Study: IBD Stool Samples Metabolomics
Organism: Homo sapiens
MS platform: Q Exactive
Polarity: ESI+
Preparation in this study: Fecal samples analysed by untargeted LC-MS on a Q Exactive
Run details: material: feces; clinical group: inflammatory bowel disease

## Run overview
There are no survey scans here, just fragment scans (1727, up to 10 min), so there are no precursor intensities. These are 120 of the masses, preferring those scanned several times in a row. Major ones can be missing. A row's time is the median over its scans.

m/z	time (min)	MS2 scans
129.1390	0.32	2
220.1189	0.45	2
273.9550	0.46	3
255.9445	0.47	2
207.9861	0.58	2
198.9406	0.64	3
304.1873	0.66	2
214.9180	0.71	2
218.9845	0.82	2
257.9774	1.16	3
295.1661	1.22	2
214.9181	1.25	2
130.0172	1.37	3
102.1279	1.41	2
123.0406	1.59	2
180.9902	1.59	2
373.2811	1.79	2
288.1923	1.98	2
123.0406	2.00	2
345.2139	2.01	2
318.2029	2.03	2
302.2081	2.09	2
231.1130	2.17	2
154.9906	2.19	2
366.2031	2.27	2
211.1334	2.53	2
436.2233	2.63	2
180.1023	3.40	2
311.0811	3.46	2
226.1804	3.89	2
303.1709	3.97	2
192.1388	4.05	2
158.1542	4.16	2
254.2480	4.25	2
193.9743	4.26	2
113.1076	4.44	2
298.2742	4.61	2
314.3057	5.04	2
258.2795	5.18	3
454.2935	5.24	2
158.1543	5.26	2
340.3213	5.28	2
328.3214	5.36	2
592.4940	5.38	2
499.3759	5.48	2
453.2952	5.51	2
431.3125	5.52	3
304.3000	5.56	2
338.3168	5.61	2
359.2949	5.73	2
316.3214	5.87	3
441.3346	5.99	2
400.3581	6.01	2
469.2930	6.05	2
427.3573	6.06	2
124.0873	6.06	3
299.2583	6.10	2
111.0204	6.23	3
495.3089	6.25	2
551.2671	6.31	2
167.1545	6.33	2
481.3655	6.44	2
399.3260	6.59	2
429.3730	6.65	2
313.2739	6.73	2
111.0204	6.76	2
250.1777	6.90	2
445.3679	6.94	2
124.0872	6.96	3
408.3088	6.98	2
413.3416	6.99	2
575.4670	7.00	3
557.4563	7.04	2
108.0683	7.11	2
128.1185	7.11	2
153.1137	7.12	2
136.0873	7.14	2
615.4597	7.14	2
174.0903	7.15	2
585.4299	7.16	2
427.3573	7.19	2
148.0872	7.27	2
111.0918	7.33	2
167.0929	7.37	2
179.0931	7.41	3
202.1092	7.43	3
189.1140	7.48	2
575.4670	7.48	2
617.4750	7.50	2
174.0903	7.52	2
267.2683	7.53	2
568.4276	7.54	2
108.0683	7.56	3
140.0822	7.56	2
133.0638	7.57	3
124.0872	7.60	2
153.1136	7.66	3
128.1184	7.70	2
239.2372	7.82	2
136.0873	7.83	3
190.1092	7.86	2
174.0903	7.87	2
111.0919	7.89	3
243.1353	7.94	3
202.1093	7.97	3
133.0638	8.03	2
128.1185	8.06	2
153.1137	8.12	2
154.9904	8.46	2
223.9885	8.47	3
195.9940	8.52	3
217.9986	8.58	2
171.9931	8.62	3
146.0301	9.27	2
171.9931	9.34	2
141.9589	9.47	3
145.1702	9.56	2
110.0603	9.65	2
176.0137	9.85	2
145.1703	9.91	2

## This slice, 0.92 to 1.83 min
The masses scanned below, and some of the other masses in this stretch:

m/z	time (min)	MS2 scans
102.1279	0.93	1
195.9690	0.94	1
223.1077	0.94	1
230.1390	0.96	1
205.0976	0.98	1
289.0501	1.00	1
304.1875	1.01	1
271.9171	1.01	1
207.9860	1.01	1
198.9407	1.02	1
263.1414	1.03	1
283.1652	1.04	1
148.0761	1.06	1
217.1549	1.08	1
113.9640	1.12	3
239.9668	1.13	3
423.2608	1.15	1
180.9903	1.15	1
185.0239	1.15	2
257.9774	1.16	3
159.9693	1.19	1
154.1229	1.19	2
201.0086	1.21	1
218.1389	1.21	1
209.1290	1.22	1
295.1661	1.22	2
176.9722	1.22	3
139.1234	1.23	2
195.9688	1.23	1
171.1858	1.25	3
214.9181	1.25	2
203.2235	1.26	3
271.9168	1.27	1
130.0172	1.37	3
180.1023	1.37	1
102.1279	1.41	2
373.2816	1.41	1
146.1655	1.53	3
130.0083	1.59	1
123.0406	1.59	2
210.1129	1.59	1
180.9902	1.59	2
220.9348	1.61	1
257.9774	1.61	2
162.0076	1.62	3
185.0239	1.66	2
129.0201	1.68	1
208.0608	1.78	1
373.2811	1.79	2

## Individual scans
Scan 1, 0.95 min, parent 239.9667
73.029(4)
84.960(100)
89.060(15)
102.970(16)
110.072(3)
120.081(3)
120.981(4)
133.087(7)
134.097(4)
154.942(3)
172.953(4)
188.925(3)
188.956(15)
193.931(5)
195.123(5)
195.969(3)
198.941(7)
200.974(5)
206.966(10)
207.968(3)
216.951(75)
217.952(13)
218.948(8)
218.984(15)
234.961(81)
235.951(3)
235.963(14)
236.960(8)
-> Likely inorganic or metal-containing ion.

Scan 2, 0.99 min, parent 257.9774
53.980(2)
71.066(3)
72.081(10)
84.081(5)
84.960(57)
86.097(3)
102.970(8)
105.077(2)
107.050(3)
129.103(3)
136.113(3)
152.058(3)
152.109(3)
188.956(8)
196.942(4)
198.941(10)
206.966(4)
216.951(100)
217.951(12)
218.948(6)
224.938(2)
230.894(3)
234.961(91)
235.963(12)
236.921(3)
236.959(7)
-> Likely inorganic or metal-containing ion.

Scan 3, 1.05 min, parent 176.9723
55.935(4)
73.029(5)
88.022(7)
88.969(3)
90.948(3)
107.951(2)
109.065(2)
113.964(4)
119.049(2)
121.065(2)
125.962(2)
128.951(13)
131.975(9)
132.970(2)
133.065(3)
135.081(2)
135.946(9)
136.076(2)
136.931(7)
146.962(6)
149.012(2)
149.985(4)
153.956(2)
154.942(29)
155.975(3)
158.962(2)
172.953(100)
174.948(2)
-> Likely inorganic or metal-containing ion. A better scan would help confirm this.

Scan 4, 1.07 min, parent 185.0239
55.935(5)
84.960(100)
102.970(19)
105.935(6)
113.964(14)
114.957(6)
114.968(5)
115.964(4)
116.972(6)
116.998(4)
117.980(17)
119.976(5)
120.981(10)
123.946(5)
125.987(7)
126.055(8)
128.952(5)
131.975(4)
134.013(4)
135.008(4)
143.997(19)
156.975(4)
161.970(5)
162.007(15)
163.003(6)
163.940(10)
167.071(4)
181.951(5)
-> Likely inorganic or metal-containing ion.

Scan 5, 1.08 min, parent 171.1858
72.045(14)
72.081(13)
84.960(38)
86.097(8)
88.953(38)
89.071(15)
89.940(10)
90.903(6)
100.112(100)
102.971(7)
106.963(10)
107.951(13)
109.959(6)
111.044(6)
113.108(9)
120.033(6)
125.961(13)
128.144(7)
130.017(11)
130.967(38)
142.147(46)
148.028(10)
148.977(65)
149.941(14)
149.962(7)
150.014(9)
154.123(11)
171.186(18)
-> C10H23N2+; most likely C10H22N2 as [M+H]+. No structure assigned. Some main peaks are unassigned, so the spectrum may be mixed.

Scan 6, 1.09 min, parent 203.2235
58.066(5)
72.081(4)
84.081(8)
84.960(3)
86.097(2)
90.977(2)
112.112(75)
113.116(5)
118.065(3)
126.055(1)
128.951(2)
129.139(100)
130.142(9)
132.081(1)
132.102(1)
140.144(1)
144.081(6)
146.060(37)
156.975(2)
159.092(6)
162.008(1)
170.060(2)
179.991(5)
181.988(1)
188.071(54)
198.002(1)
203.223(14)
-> Spermine, NCCCNCCCCNCCCN; C10H26N4, [M+H]+. No standard was run. Some main peaks are unassigned, so the spectrum may be mixed.

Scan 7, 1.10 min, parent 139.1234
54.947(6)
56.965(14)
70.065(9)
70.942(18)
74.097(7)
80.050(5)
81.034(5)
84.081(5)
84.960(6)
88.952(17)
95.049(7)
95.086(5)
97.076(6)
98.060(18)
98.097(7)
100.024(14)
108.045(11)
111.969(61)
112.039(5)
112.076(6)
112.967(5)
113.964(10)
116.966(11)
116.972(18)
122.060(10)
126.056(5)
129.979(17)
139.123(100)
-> Composition C8H15N2+; not identified further. A better scan would help confirm this. Some main peaks are unassigned, so the spectrum may be mixed.

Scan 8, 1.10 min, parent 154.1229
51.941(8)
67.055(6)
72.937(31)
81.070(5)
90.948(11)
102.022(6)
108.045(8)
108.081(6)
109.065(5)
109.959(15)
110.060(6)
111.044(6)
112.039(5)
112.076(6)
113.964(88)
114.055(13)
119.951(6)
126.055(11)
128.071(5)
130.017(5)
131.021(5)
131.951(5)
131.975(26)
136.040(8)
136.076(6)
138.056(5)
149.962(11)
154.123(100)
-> Best ion formula, uncertain: C9H16NO+. A better scan would help confirm this. Some main peaks are unassigned, so the spectrum may be mixed.

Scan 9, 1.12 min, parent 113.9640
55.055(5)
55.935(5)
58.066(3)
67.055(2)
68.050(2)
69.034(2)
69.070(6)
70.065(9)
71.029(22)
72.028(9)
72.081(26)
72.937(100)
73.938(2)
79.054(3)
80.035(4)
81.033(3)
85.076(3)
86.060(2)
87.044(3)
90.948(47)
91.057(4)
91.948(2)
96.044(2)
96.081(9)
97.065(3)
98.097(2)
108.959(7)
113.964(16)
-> Likely iron adduct ion: FeC2H4NO+.

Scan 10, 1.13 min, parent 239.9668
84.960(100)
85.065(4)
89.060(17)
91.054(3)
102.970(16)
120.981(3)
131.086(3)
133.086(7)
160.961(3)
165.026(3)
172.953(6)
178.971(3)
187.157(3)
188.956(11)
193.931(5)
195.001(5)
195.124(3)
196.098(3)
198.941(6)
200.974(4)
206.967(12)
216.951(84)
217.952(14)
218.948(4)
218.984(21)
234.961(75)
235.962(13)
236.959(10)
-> Likely inorganic or metal-containing ion.

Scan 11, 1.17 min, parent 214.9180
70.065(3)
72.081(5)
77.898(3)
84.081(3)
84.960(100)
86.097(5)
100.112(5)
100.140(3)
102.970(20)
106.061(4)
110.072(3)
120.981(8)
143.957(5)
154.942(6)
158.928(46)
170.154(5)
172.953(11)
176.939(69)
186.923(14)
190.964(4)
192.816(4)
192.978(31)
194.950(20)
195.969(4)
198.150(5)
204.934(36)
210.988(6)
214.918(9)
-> Likely inorganic or metal-containing ion.

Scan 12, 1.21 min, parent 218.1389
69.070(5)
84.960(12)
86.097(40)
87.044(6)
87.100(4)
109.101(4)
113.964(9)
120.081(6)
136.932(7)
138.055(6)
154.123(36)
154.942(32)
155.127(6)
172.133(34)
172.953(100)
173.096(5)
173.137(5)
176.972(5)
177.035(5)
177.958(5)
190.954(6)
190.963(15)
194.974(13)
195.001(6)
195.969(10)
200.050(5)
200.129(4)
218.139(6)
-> Composition C10H20NO4+; not identified further. Some main peaks are unassigned, so the spectrum may be mixed.

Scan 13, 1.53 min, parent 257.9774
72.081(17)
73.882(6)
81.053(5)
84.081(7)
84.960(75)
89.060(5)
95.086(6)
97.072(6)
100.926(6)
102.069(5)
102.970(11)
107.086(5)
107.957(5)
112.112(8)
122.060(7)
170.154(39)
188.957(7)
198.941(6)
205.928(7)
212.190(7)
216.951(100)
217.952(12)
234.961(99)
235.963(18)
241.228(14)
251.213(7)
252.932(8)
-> Likely inorganic or metal-containing ion.

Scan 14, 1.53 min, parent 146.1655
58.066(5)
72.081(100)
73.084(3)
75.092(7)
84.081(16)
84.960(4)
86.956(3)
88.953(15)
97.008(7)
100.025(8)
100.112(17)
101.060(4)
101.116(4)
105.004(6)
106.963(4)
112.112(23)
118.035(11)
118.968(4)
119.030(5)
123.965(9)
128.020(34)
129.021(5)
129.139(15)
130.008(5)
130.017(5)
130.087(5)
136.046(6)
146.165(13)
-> [M+H]+ of C7H19N3, probably spermidine, NCCCCNCCCN. Class: Organonitrogen compounds.
Peak assignments: 58.066 C3H8N+ (C4H12N2 lost); 72.081 C4H10N+ (C3H10N2 lost); 75.092 C3H11N2+ (C4H9N lost); 100.112 C6H14N+ (CH6N2 lost); 129.139 C7H17N2+ (NH3 lost); 146.165 precursor
Structure candidates for C7H19N3 [M+H]+, most likely first: spermidine, NCCCCNCCCN: 75%; something else: 25%

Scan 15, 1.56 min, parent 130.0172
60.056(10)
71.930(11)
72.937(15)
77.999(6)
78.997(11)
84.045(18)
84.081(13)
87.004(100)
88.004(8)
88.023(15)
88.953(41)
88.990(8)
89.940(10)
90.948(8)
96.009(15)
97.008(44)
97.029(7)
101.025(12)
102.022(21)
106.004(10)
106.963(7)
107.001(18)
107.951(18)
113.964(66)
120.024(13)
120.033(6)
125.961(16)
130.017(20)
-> Losses from the precursor: CO to 102.022.

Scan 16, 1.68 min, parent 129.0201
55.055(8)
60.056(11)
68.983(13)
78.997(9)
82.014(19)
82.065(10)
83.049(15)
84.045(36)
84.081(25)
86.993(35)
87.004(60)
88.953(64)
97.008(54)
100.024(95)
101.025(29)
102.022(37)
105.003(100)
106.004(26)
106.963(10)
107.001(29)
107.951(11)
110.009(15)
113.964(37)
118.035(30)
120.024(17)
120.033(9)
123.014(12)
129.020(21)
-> No confident match or formula.

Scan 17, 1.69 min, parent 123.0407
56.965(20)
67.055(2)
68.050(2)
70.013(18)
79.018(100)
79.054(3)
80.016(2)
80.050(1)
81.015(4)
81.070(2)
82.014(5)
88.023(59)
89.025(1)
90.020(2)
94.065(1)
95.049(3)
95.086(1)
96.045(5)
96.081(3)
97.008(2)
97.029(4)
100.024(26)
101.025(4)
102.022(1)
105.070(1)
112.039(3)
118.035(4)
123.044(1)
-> No confident match or formula.

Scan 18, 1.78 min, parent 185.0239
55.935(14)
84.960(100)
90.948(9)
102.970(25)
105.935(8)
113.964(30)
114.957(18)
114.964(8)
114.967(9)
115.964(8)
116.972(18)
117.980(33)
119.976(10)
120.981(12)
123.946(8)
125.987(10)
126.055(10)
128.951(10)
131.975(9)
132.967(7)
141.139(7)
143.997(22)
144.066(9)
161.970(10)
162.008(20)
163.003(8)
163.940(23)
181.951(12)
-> Likely inorganic or metal-containing ion.

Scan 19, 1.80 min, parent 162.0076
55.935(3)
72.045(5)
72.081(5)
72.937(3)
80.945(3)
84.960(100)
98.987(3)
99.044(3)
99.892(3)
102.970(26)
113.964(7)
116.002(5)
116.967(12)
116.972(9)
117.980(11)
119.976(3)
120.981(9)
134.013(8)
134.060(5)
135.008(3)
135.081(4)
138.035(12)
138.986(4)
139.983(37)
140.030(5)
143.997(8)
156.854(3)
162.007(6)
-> Likely inorganic or metal-containing ion.

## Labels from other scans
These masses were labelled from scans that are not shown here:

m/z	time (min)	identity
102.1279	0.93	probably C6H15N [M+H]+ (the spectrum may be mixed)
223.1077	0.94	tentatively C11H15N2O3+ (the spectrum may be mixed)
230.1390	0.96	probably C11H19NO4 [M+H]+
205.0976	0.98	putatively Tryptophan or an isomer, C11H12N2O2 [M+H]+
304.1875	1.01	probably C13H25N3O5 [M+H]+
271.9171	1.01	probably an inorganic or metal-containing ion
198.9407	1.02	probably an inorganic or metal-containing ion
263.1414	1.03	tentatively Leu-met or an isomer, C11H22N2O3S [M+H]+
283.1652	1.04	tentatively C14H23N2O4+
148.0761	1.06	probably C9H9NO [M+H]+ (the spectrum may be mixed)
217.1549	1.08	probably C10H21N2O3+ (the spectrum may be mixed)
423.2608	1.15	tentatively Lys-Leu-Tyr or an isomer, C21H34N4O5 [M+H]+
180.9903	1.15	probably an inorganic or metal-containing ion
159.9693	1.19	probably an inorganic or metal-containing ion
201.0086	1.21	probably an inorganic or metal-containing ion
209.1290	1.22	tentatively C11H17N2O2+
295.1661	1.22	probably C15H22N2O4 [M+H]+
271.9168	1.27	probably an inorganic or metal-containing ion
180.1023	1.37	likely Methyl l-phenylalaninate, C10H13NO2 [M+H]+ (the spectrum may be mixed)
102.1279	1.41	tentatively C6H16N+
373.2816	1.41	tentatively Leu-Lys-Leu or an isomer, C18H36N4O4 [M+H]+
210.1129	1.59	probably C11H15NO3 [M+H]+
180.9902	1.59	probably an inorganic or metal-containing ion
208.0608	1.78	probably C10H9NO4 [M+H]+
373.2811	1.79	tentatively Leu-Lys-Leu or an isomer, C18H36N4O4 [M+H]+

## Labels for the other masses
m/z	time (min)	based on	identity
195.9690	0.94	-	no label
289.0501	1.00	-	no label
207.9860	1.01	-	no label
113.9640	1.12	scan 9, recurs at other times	probably an iron adduct ion (perhaps background, or a peak's tail)
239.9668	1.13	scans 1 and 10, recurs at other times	probably an inorganic or metal-containing ion (perhaps background, or a peak's tail)
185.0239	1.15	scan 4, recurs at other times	probably an inorganic or metal-containing ion (perhaps background, or a peak's tail)
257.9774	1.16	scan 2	probably an inorganic or metal-containing ion
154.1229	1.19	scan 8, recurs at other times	tentatively C9H16NO+ (the spectrum may be mixed) (perhaps background, or a peak's tail)
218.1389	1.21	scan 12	probably C10H20NO4+ (the spectrum may be mixed)
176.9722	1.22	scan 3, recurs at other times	probably an inorganic or metal-containing ion (perhaps background, or a peak's tail)
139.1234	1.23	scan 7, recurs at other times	probably C8H15N2+ (the spectrum may be mixed) (perhaps background, or a peak's tail)
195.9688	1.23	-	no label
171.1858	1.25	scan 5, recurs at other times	probably C10H22N2 [M+H]+ (the spectrum may be mixed) (perhaps background, or a peak's tail)
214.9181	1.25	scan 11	probably an inorganic or metal-containing ion
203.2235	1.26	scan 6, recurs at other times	likely Spermine, C10H26N4 [M+H]+ (the spectrum may be mixed) (perhaps background, or a peak's tail)
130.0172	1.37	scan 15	no label
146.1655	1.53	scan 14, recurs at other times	likely spermidine, C7H19N3 [M+H]+ (perhaps background, or a peak's tail)
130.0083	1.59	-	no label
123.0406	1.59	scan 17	no label
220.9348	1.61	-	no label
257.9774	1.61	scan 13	probably an inorganic or metal-containing ion
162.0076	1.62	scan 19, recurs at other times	probably an inorganic or metal-containing ion (perhaps background, or a peak's tail)
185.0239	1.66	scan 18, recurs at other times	probably an inorganic or metal-containing ion (perhaps background, or a peak's tail)
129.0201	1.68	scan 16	no label